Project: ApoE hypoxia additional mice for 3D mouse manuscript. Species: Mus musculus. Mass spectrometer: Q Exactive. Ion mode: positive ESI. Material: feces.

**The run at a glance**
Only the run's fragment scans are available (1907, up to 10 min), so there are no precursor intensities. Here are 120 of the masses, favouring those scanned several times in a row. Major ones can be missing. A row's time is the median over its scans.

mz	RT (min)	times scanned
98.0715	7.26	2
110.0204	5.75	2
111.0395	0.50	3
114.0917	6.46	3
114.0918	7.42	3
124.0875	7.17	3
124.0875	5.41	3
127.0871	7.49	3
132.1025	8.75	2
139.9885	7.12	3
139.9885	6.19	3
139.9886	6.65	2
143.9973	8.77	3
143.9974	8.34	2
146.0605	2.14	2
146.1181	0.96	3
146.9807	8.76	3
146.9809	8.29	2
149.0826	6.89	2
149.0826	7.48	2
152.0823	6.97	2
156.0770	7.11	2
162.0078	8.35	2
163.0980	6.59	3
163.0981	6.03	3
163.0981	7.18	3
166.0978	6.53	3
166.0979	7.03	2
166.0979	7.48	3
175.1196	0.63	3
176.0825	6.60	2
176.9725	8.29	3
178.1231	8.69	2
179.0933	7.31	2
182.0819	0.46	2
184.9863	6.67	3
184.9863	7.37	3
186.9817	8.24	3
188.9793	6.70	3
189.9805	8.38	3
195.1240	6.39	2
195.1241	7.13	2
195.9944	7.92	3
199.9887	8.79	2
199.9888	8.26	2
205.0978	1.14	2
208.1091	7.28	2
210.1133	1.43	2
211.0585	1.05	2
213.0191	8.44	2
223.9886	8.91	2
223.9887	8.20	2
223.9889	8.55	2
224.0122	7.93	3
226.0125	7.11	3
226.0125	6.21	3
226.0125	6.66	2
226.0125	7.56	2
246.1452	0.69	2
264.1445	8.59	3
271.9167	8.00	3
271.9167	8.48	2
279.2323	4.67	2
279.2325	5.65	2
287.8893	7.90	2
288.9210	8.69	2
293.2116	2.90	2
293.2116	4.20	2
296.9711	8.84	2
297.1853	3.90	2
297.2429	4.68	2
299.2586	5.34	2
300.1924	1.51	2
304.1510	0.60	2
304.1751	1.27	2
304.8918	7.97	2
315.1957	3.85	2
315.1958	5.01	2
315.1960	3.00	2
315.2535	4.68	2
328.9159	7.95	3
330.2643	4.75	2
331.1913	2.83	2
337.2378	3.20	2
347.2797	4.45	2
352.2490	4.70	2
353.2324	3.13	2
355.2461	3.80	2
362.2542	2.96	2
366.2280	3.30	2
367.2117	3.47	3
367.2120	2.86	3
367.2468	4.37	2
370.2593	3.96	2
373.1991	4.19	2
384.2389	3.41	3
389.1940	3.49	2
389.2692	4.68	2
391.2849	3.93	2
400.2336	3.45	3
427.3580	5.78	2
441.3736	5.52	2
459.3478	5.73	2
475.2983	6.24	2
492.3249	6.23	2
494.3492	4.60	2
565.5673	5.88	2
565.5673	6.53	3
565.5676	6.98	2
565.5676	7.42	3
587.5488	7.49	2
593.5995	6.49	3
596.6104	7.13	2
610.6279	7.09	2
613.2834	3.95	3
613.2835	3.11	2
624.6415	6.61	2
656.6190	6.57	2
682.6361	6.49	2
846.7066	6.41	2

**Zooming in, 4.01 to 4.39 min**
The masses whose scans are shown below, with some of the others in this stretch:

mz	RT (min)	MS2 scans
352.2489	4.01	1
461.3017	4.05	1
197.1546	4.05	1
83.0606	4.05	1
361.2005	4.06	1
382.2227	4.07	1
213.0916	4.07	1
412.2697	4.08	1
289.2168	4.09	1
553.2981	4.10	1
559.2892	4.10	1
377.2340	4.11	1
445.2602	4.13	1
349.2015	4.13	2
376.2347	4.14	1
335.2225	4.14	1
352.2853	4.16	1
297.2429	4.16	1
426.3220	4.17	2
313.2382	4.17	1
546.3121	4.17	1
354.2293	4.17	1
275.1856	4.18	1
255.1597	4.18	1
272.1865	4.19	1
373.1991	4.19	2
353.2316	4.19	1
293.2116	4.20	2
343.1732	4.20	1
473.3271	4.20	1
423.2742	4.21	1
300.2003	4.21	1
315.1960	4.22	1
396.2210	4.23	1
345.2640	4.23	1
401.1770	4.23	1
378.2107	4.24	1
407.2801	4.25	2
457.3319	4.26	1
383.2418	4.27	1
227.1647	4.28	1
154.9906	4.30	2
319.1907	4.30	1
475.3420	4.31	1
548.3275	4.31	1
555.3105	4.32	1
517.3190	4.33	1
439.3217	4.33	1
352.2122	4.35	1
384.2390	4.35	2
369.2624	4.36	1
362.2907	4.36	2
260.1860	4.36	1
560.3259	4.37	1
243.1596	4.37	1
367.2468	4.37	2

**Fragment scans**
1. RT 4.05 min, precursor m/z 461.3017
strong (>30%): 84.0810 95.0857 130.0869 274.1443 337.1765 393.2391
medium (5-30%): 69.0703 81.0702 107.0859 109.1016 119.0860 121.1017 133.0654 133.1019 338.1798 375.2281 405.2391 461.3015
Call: The ion is C26H41N2O5+.
Annotated peaks: 69.0703 C5H9+; 81.0702 C6H9+; 84.0810 C5H10N+; 95.0857 C7H11+; 107.0859 C8H11+; 109.1016 C8H13+; 119.0860 C9H11+; 130.0869 C6H12NO2+; 133.0654 C9H9O+; 133.1019 C10H13+; 274.1443 C16H20NO3+; 337.1765 C17H25N2O5+; 375.2281 C21H31N2O4+ (loss of C5H10O); 393.2391 C21H33N2O5+ (loss of C5H8); 405.2391 C22H33N2O5+ (loss of C4H8); 461.3015 C26H41N2O5+ precursor

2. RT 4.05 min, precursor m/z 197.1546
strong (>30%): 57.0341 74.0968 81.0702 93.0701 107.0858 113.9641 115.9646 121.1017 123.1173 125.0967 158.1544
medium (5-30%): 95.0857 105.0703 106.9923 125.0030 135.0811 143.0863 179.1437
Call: The ion is C12H21O2+.
Annotated peaks: 57.0341 C3H5O+; 81.0702 C6H9+; 93.0701 C7H9+; 95.0857 C7H11+; 105.0703 C8H9+; 107.0858 C8H11+ (loss of C4H10O2); 123.1173 C9H15+ (loss of C3H6O2); 125.0967 C8H13O+ (loss of C4H8O); 135.0811 C9H11O+; 179.1437 C12H19O+ (loss of H2O)

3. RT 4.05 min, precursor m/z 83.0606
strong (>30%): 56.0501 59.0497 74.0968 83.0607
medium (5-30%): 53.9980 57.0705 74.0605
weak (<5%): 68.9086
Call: Tentatively Fomepizole, Cc1cn[nH]c1 (C4H6N2, [M+H]+).
Annotated peaks: 56.0501 C3H6N+ (loss of HCN); 83.0607 C4H7N2+ precursor
Structure candidates for C4H6N2 [M+H]+, most likely first: Fomepizole, Cc1cn[nH]c1 0.61; 4-methylimidazole, Cc1cnc[nH]1 0.06; not listed 0.33

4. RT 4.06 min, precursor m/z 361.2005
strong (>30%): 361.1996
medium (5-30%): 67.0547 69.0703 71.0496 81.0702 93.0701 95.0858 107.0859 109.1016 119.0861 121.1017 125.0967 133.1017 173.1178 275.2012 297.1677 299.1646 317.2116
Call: Losses from the precursor: CO2 to 317.2116, C3H2O3 to 275.2012. Low-mass fragments fit 173.1178 C9H17O3+, 133.1017 C10H13+, 125.0967 C8H13O+, 119.0861 C9H11+, 109.1016 C8H13+, 107.0859 C8H11+, 95.0858 C7H11+, 93.0701 C7H9+, 81.0702 C6H9+, 71.0496 C4H7O+, 69.0703 C5H9+, 67.0547 C5H7+. No formula scored well. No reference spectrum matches.

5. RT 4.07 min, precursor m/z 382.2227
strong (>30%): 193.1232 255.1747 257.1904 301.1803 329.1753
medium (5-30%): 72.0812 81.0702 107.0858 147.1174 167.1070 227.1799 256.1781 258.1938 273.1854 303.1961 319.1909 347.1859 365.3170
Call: C20H32NO6+; most likely C20H28O6 as [M+NH4]+. No structure assigned.
Annotated peaks: 81.0702 C6H9+; 107.0858 C8H11+; 147.1174 C11H15+; 167.1070 C10H15O2+; 193.1232 C12H17O2+; 227.1799 C17H23+; 255.1747 C18H23O+; 257.1904 C18H25O+; 273.1854 C18H25O2+; 301.1803 C19H25O3+; 303.1961 C19H27O3+ (loss of CH5NO3); 319.1909 C19H27O4+ (loss of CH5NO2); 329.1753 C20H25O4+ (loss of 2 H2O + NH3); 347.1859 C20H27O5+ (loss of H2O + NH3)

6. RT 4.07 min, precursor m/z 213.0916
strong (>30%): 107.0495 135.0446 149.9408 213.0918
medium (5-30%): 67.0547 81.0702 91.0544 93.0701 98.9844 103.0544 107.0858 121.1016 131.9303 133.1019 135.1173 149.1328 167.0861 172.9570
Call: C14H13O2+; most likely C14H12O2 as [M+H]+. No structure assigned.
Annotated peaks: 67.0547 C5H7+; 81.0702 C6H9+; 91.0544 C7H7+; 93.0701 C7H9+; 103.0544 C8H7+; 107.0495 C7H7O+; 135.0446 C8H7O2+ (loss of C6H6); 167.0861 C13H11+ (loss of CH2O2); 213.0918 C14H13O2+ precursor
Structure candidates for C14H12O2 [M+H]+, most likely first: Pinosylvin, Oc1cc(O)cc(C=Cc2ccccc2)c1 0.11; 4-[(E)-2-phenylethenyl]benzene-1,2-diol, Oc1ccc(C=Cc2ccccc2)cc1O 0.05; 2-phenyl-2,3-dihydro-1-benzofuran-5-ol, Oc1ccc2c(c1)CC(c1ccccc1)O2 0.04; not listed 0.80

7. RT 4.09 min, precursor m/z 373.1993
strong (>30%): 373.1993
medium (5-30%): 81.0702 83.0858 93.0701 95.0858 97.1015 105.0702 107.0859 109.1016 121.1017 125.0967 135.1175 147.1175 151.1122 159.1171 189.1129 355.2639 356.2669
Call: C20H30NaO5+; most likely C20H30O5 as [M+Na]+. No structure assigned.
Annotated peaks: 81.0702 C6H9+; 83.0858 C6H11+; 93.0701 C7H9+; 95.0858 C7H11+; 97.1015 C7H13+; 105.0702 C8H9+; 107.0859 C8H11+; 109.1016 C8H13+; 125.0967 C8H13O+; 135.1175 C10H15+; 147.1175 C11H15+; 151.1122 C10H15O+; 159.1171 C12H15+; 189.1129 C9H17O4+; 373.1993 C20H30NaO5+ precursor
Structure candidates for C20H30O5 [M+Na]+, most likely first: Andrographolide, C=C1CCC2C(C)(CO)C(O)CCC2(C)C1CC=C1C(=O)OCC1O 0.10; not listed 0.90

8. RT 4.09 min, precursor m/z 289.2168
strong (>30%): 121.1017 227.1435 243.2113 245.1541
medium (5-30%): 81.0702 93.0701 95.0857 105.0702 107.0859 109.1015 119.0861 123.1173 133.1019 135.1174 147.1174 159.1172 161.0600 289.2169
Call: The ion is C19H29O2+.
Annotated peaks: 81.0702 C6H9+; 93.0701 C7H9+; 95.0857 C7H11+; 105.0702 C8H9+; 107.0859 C8H11+; 109.1015 C8H13+; 119.0861 C9H11+; 123.1173 C9H15+; 133.1019 C10H13+; 135.1174 C10H15+; 147.1174 C11H15+; 159.1172 C12H15+; 161.0600 C10H9O2+; 227.1435 C16H19O+; 243.2113 C18H27+ (loss of CH2O2); 245.1541 C16H21O2+ (loss of C3H8); 289.2169 C19H29O2+ precursor

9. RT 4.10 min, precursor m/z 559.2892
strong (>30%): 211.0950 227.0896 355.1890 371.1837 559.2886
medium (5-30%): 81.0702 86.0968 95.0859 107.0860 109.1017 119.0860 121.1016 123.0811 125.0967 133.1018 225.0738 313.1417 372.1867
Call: Low-mass fragments fit 133.1018 C10H13+, 125.0967 C8H13O+, 123.0811 C8H11O+, 119.0860 C9H11+, 109.1017 C8H13+, 107.0860 C8H11+, 95.0859 C7H11+, 86.0968 C5H12N+, 81.0702 C6H9+. No formula scored well. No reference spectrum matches.

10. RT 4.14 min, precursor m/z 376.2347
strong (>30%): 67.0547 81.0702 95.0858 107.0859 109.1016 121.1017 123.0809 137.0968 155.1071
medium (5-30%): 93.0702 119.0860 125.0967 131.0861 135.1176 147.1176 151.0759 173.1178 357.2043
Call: C18H34NO7+; most likely C18H30O7 as [M+NH4]+. No structure assigned.
Annotated peaks: 67.0547 C5H7+; 81.0702 C6H9+; 93.0702 C7H9+; 95.0858 C7H11+; 107.0859 C8H11+; 109.1016 C8H13+; 119.0860 C9H11+; 123.0809 C8H11O+; 125.0967 C8H13O+; 131.0861 C10H11+; 135.1176 C10H15+; 137.0968 C9H13O+; 147.1176 C11H15+; 151.0759 C9H11O2+; 155.1071 C9H15O2+; 173.1178 C9H17O3+

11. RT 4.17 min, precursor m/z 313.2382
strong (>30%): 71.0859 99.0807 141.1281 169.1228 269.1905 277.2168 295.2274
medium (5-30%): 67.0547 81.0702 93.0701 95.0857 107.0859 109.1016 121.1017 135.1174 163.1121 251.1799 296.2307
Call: The ion is C18H33O4+.
Annotated peaks: 67.0547 C5H7+; 71.0859 C5H11+; 81.0702 C6H9+; 93.0701 C7H9+; 95.0857 C7H11+; 99.0807 C6H11O+; 107.0859 C8H11+; 109.1016 C8H13+; 135.1174 C10H15+; 141.1281 C9H17O+; 163.1121 C11H15O+; 169.1228 C10H17O2+; 277.2168 C18H29O2+ (loss of 2 H2O); 295.2274 C18H31O3+ (loss of H2O)

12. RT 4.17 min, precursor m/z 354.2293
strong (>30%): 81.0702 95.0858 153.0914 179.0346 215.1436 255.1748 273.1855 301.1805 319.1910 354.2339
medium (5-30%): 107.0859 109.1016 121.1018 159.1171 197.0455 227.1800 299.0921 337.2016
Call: Ranked ion formulas (unconfirmed): C19H32NO5+, score 0.55. The first would be C19H28O5 as [M+NH4]+. Under C19H32NO5+: fragment formulas: 337.2016 C19H29O5+, 319.1910 C19H27O4+, 301.1805 C19H25O3+, 273.1855 C18H25O2+, 255.1748 C18H23O+, 227.1800 C17H23+, 197.0455 C9H9O5+, 179.0346 C9H7O4+, 159.1171 C12H15+, 153.0914 C9H13O2+, 109.1016 C8H13+, 107.0859 C8H11+, 95.0858 C7H11+, 81.0702 C6H9+. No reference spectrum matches.

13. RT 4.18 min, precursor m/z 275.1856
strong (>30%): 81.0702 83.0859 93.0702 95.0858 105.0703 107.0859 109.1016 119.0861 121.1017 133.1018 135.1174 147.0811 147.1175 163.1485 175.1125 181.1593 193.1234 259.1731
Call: C14H27O5+; most likely C14H26O5 as [M+H]+. No structure assigned.
Annotated peaks: 81.0702 C6H9+; 83.0859 C6H11+; 93.0702 C7H9+; 95.0858 C7H11+; 105.0703 C8H9+; 107.0859 C8H11+; 109.1016 C8H13+; 119.0861 C9H11+; 133.1018 C10H13+; 135.1174 C10H15+; 147.0811 C10H11O+; 147.1175 C11H15+; 163.1485 C12H19+; 175.1125 C12H15O+; 181.1593 C12H21O+ (loss of C2H6O4); 193.1234 C12H17O2+
Structure candidates for C14H26O5 [M+H]+, most likely first: dimethyl 3-hydroxydodecanedioate, COC(=O)CCCCCCCCC(O)CC(=O)OC 0.14; dimethyl 6-(hydroxymethyl)undecanedioate, COC(=O)CCCCC(CO)CCCCC(=O)OC 0.04; not listed 0.82

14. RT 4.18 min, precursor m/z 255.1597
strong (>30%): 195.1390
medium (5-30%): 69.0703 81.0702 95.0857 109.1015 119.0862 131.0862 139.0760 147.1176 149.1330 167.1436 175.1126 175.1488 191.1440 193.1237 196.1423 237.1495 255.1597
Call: The ion is C14H23O4+.
Annotated peaks: 69.0703 C5H9+; 81.0702 C6H9+; 95.0857 C7H11+; 109.1015 C8H13+; 119.0862 C9H11+; 131.0862 C10H11+; 139.0760 C8H11O2+; 147.1176 C11H15+; 149.1330 C11H17+; 167.1436 C11H19O+ (loss of C3H4O3); 175.1126 C12H15O+; 175.1488 C13H19+ (loss of CH4O4); 191.1440 C13H19O+ (loss of CH2O2 + H2O); 193.1237 C12H17O2+ (loss of C2H6O2); 195.1390 C12H19O2+ (loss of C2H4O2); 237.1495 C14H21O3+ (loss of H2O); 255.1597 C14H23O4+ precursor

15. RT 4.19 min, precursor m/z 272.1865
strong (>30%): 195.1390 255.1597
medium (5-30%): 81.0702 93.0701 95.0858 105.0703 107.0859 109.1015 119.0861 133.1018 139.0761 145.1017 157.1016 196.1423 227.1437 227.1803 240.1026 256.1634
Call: Ion formula probably C14H26NO4+.
Annotated peaks: 81.0702 C6H9+; 93.0701 C7H9+; 95.0858 C7H11+; 105.0703 C8H9+; 107.0859 C8H11+; 109.1015 C8H13+; 119.0861 C9H11+; 133.1018 C10H13+; 139.0761 C8H11O2+; 145.1017 C11H13+; 157.1016 C12H13+; 195.1390 C12H19O2+ (loss of C2H7NO2); 255.1597 C14H23O4+ (loss of NH3)

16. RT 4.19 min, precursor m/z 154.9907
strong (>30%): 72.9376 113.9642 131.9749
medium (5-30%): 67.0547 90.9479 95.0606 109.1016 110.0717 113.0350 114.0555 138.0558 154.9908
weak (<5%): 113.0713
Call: Likely inorganic or metal-containing ion.

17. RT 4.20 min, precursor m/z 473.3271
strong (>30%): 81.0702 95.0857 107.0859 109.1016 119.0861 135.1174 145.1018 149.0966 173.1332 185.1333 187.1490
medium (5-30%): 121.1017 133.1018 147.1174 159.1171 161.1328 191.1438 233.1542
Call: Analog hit: Asiatic Acid | CC1CCC2(C(=O)O)CCC3(C)C(=CCC4C5(C)CC(O)C(O)C(C)(CO)C5CCC43C)C2C1C | [M+H-H2O]+ | delta +1.9793 | +O -CH2. (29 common, 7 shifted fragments) That gives C29H45O5+. The link is tentative.
Annotated peaks: 81.0702 C6H9+; 95.0857 C7H11+; 107.0859 C8H11+; 109.1016 C8H13+; 119.0861 C9H11+; 133.1018 C10H13+; 135.1174 C10H15+; 145.1018 C11H13+; 147.1174 C11H15+; 149.0966 C10H13O+; 159.1171 C12H15+; 161.1328 C12H17+; 173.1332 C13H17+; 187.1490 C14H19+; 191.1438 C13H19O+

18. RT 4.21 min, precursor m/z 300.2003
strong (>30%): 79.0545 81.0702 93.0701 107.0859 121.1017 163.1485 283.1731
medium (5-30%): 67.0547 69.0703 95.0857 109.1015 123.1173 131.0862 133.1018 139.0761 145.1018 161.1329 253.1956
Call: The ion is C16H30NO2S+.
Annotated peaks: 67.0547 C5H7+; 69.0703 C5H9+; 79.0545 C6H7+; 81.0702 C6H9+; 93.0701 C7H9+; 95.0857 C7H11+; 107.0859 C8H11+; 109.1015 C8H13+; 123.1173 C9H15+; 131.0862 C10H11+; 133.1018 C10H13+; 139.0761 C8H11O2+; 145.1018 C11H13+; 161.1329 C12H17+; 163.1485 C12H19+; 283.1731 C16H27O2S+ (loss of NH3)

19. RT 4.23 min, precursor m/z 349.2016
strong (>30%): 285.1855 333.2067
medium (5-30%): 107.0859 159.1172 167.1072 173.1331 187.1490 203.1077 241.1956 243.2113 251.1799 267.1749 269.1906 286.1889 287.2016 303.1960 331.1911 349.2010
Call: The ion is C20H29O5+.
Annotated peaks: 107.0859 C8H11+; 159.1172 C12H15+; 167.1072 C10H15O2+; 173.1331 C13H17+; 187.1490 C14H19+; 203.1077 C13H15O2+; 241.1956 C18H25+; 243.2113 C18H27+; 251.1799 C19H23+; 267.1749 C19H23O+; 269.1906 C19H25O+ (loss of CH4O4); 285.1855 C19H25O2+ (loss of CH2O2 + H2O); 287.2016 C19H27O2+ (loss of CH2O3); 303.1960 C19H27O3+ (loss of CH2O2); 331.1911 C20H27O4+ (loss of H2O); 349.2010 C20H29O5+ precursor

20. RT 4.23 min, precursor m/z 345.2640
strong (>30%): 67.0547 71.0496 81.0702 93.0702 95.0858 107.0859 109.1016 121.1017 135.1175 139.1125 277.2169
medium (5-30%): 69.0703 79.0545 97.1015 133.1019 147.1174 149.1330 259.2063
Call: C19H37O5+; most likely C19H36O5 as [M+H]+. No structure assigned. Class: Fatty Acyls.
Annotated peaks: 67.0547 C5H7+; 69.0703 C5H9+; 71.0496 C4H7O+; 79.0545 C6H7+; 81.0702 C6H9+; 93.0702 C7H9+; 95.0858 C7H11+; 97.1015 C7H13+; 107.0859 C8H11+; 109.1016 C8H13+; 133.1019 C10H13+; 135.1175 C10H15+; 139.1125 C9H15O+; 147.1174 C11H15+; 149.1330 C11H17+; 259.2063 C18H27O+; 277.2169 C18H29O2+

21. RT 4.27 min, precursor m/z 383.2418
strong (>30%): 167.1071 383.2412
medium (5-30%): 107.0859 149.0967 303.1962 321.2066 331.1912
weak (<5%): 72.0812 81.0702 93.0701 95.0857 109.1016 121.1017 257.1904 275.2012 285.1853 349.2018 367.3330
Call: Low-mass fragments fit 149.0967 C10H13O+, 109.1016 C8H13+, 107.0859 C8H11+, 95.0857 C7H11+, 93.0701 C7H9+, 81.0702 C6H9+, 72.0812 C4H10N+. No formula scored well. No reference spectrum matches.

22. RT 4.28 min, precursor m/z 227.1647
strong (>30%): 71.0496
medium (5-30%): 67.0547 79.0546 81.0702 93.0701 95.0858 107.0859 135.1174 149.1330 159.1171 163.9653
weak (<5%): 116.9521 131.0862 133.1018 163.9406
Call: The ion is C13H23O3+.
Annotated peaks: 67.0547 C5H7+; 71.0496 C4H7O+; 79.0546 C6H7+; 81.0702 C6H9+; 93.0701 C7H9+; 95.0858 C7H11+; 107.0859 C8H11+; 131.0862 C10H11+; 133.1018 C10H13+; 135.1174 C10H15+ (loss of C3H8O3); 149.1330 C11H17+ (loss of C2H6O3); 159.1171 C12H15+

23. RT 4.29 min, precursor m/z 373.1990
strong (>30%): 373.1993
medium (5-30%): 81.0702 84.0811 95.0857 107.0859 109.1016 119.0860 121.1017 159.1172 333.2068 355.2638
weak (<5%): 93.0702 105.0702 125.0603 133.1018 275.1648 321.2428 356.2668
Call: Low-mass fragments fit 159.1172 C12H15+, 133.1018 C10H13+, 125.0603 C7H9O2+, 119.0860 C9H11+, 109.1016 C8H13+, 107.0859 C8H11+, 105.0702 C8H9+, 95.0857 C7H11+, 93.0702 C7H9+, 84.0811 C5H10N+, 81.0702 C6H9+. No formula scored well. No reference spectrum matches.

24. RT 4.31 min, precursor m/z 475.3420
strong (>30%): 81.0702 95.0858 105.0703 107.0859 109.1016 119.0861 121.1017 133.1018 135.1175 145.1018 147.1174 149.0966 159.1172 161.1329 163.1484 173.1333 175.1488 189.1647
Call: The ion is C29H47O5+.
Annotated peaks: 81.0702 C6H9+; 95.0858 C7H11+; 105.0703 C8H9+; 107.0859 C8H11+; 109.1016 C8H13+; 119.0861 C9H11+; 133.1018 C10H13+; 135.1175 C10H15+; 145.1018 C11H13+; 147.1174 C11H15+; 149.0966 C10H13O+; 159.1172 C12H15+; 161.1329 C12H17+; 163.1484 C12H19+; 173.1333 C13H17+; 175.1488 C13H19+; 189.1647 C14H21+

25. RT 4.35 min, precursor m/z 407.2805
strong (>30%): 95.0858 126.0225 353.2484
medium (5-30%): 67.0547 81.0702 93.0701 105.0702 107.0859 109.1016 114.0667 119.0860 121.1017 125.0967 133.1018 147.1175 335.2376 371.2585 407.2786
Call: C24H39O5+; most likely C24H38O5 as [M+H]+. No structure assigned.
Annotated peaks: 67.0547 C5H7+; 81.0702 C6H9+; 93.0701 C7H9+; 95.0858 C7H11+; 105.0702 C8H9+; 107.0859 C8H11+; 109.1016 C8H13+; 119.0860 C9H11+; 125.0967 C8H13O+; 133.1018 C10H13+; 147.1175 C11H15+; 335.2376 C24H31O+; 353.2484 C24H33O2+ (loss of 3 H2O); 371.2585 C24H35O3+ (loss of 2 H2O); 407.2786 C24H39O5+ precursor

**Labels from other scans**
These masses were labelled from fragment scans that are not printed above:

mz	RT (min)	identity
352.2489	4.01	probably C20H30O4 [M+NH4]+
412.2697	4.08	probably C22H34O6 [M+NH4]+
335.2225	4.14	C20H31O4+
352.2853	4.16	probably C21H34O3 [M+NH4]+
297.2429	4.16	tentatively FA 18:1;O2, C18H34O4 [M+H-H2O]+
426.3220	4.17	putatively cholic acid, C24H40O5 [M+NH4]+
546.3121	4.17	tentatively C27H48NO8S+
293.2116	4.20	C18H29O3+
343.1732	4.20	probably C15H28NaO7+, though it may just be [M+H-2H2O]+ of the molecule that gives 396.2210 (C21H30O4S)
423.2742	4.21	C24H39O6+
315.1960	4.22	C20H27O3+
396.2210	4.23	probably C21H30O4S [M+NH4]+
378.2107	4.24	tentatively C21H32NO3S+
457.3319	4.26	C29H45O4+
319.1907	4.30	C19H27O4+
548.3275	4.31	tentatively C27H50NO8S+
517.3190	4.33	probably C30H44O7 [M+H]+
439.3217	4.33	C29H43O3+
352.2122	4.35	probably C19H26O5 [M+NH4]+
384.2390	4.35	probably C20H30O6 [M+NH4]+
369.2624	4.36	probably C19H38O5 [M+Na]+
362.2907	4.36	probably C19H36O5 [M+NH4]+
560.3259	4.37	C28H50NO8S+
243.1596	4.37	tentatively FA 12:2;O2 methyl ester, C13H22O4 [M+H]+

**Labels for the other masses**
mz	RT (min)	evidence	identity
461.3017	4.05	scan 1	C26H41N2O5+
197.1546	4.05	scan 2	C12H21O2+
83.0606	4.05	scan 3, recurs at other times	tentatively Fomepizole, C4H6N2 [M+H]+ (perhaps background, or a peak's tail)
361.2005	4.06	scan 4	unknown
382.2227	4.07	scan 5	probably C20H28O6 [M+NH4]+
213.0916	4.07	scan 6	probably C14H12O2 [M+H]+
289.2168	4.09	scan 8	C19H29O2+
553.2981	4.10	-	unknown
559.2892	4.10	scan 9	unknown
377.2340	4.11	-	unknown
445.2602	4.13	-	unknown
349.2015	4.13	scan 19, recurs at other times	C20H29O5+ (perhaps background, or a peak's tail)
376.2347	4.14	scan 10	probably C18H30O7 [M+NH4]+
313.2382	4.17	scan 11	C18H33O4+
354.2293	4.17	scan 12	unknown
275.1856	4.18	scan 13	probably C14H26O5 [M+H]+
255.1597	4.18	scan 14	C14H23O4+
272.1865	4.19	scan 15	tentatively C14H26NO4+
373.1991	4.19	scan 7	probably C20H30O5 [M+Na]+
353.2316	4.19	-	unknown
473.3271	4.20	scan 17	C29H45O5+
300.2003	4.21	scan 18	C16H30NO2S+
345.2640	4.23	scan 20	probably C19H36O5 [M+H]+
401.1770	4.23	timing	probably [M+Na]+ of the molecule that gives 396.2210 (C21H30O4S)
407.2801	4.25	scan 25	probably C24H38O5 [M+H]+
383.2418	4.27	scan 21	unknown
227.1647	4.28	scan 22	C13H23O3+
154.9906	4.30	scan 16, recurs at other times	probably an inorganic or metal-containing ion (perhaps background, or a peak's tail)
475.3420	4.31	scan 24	C29H47O5+
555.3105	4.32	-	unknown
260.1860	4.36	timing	probably [M+NH4]+ of the molecule that gives 243.1596 (tentatively FA 12:2;O2 methyl ester)
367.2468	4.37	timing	probably [M+Na]+ of the molecule that gives 362.2907 (C19H36O5)

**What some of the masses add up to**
- At 4.23 min, 2 masses probably come from one molecule, C21H30O4S: 396.2210 [M+NH4]+ and 401.1770 [M+Na]+.
- At 4.36 min, 2 masses probably come from one molecule, C19H36O5: 362.2907 [M+NH4]+ and 367.2468 [M+Na]+.
- At 4.37 min, 2 masses probably come from one molecule, tentatively FA 12:2;O2 methyl ester (C13H22O4): 243.1596 [M+H]+ and 260.1860 [M+NH4]+.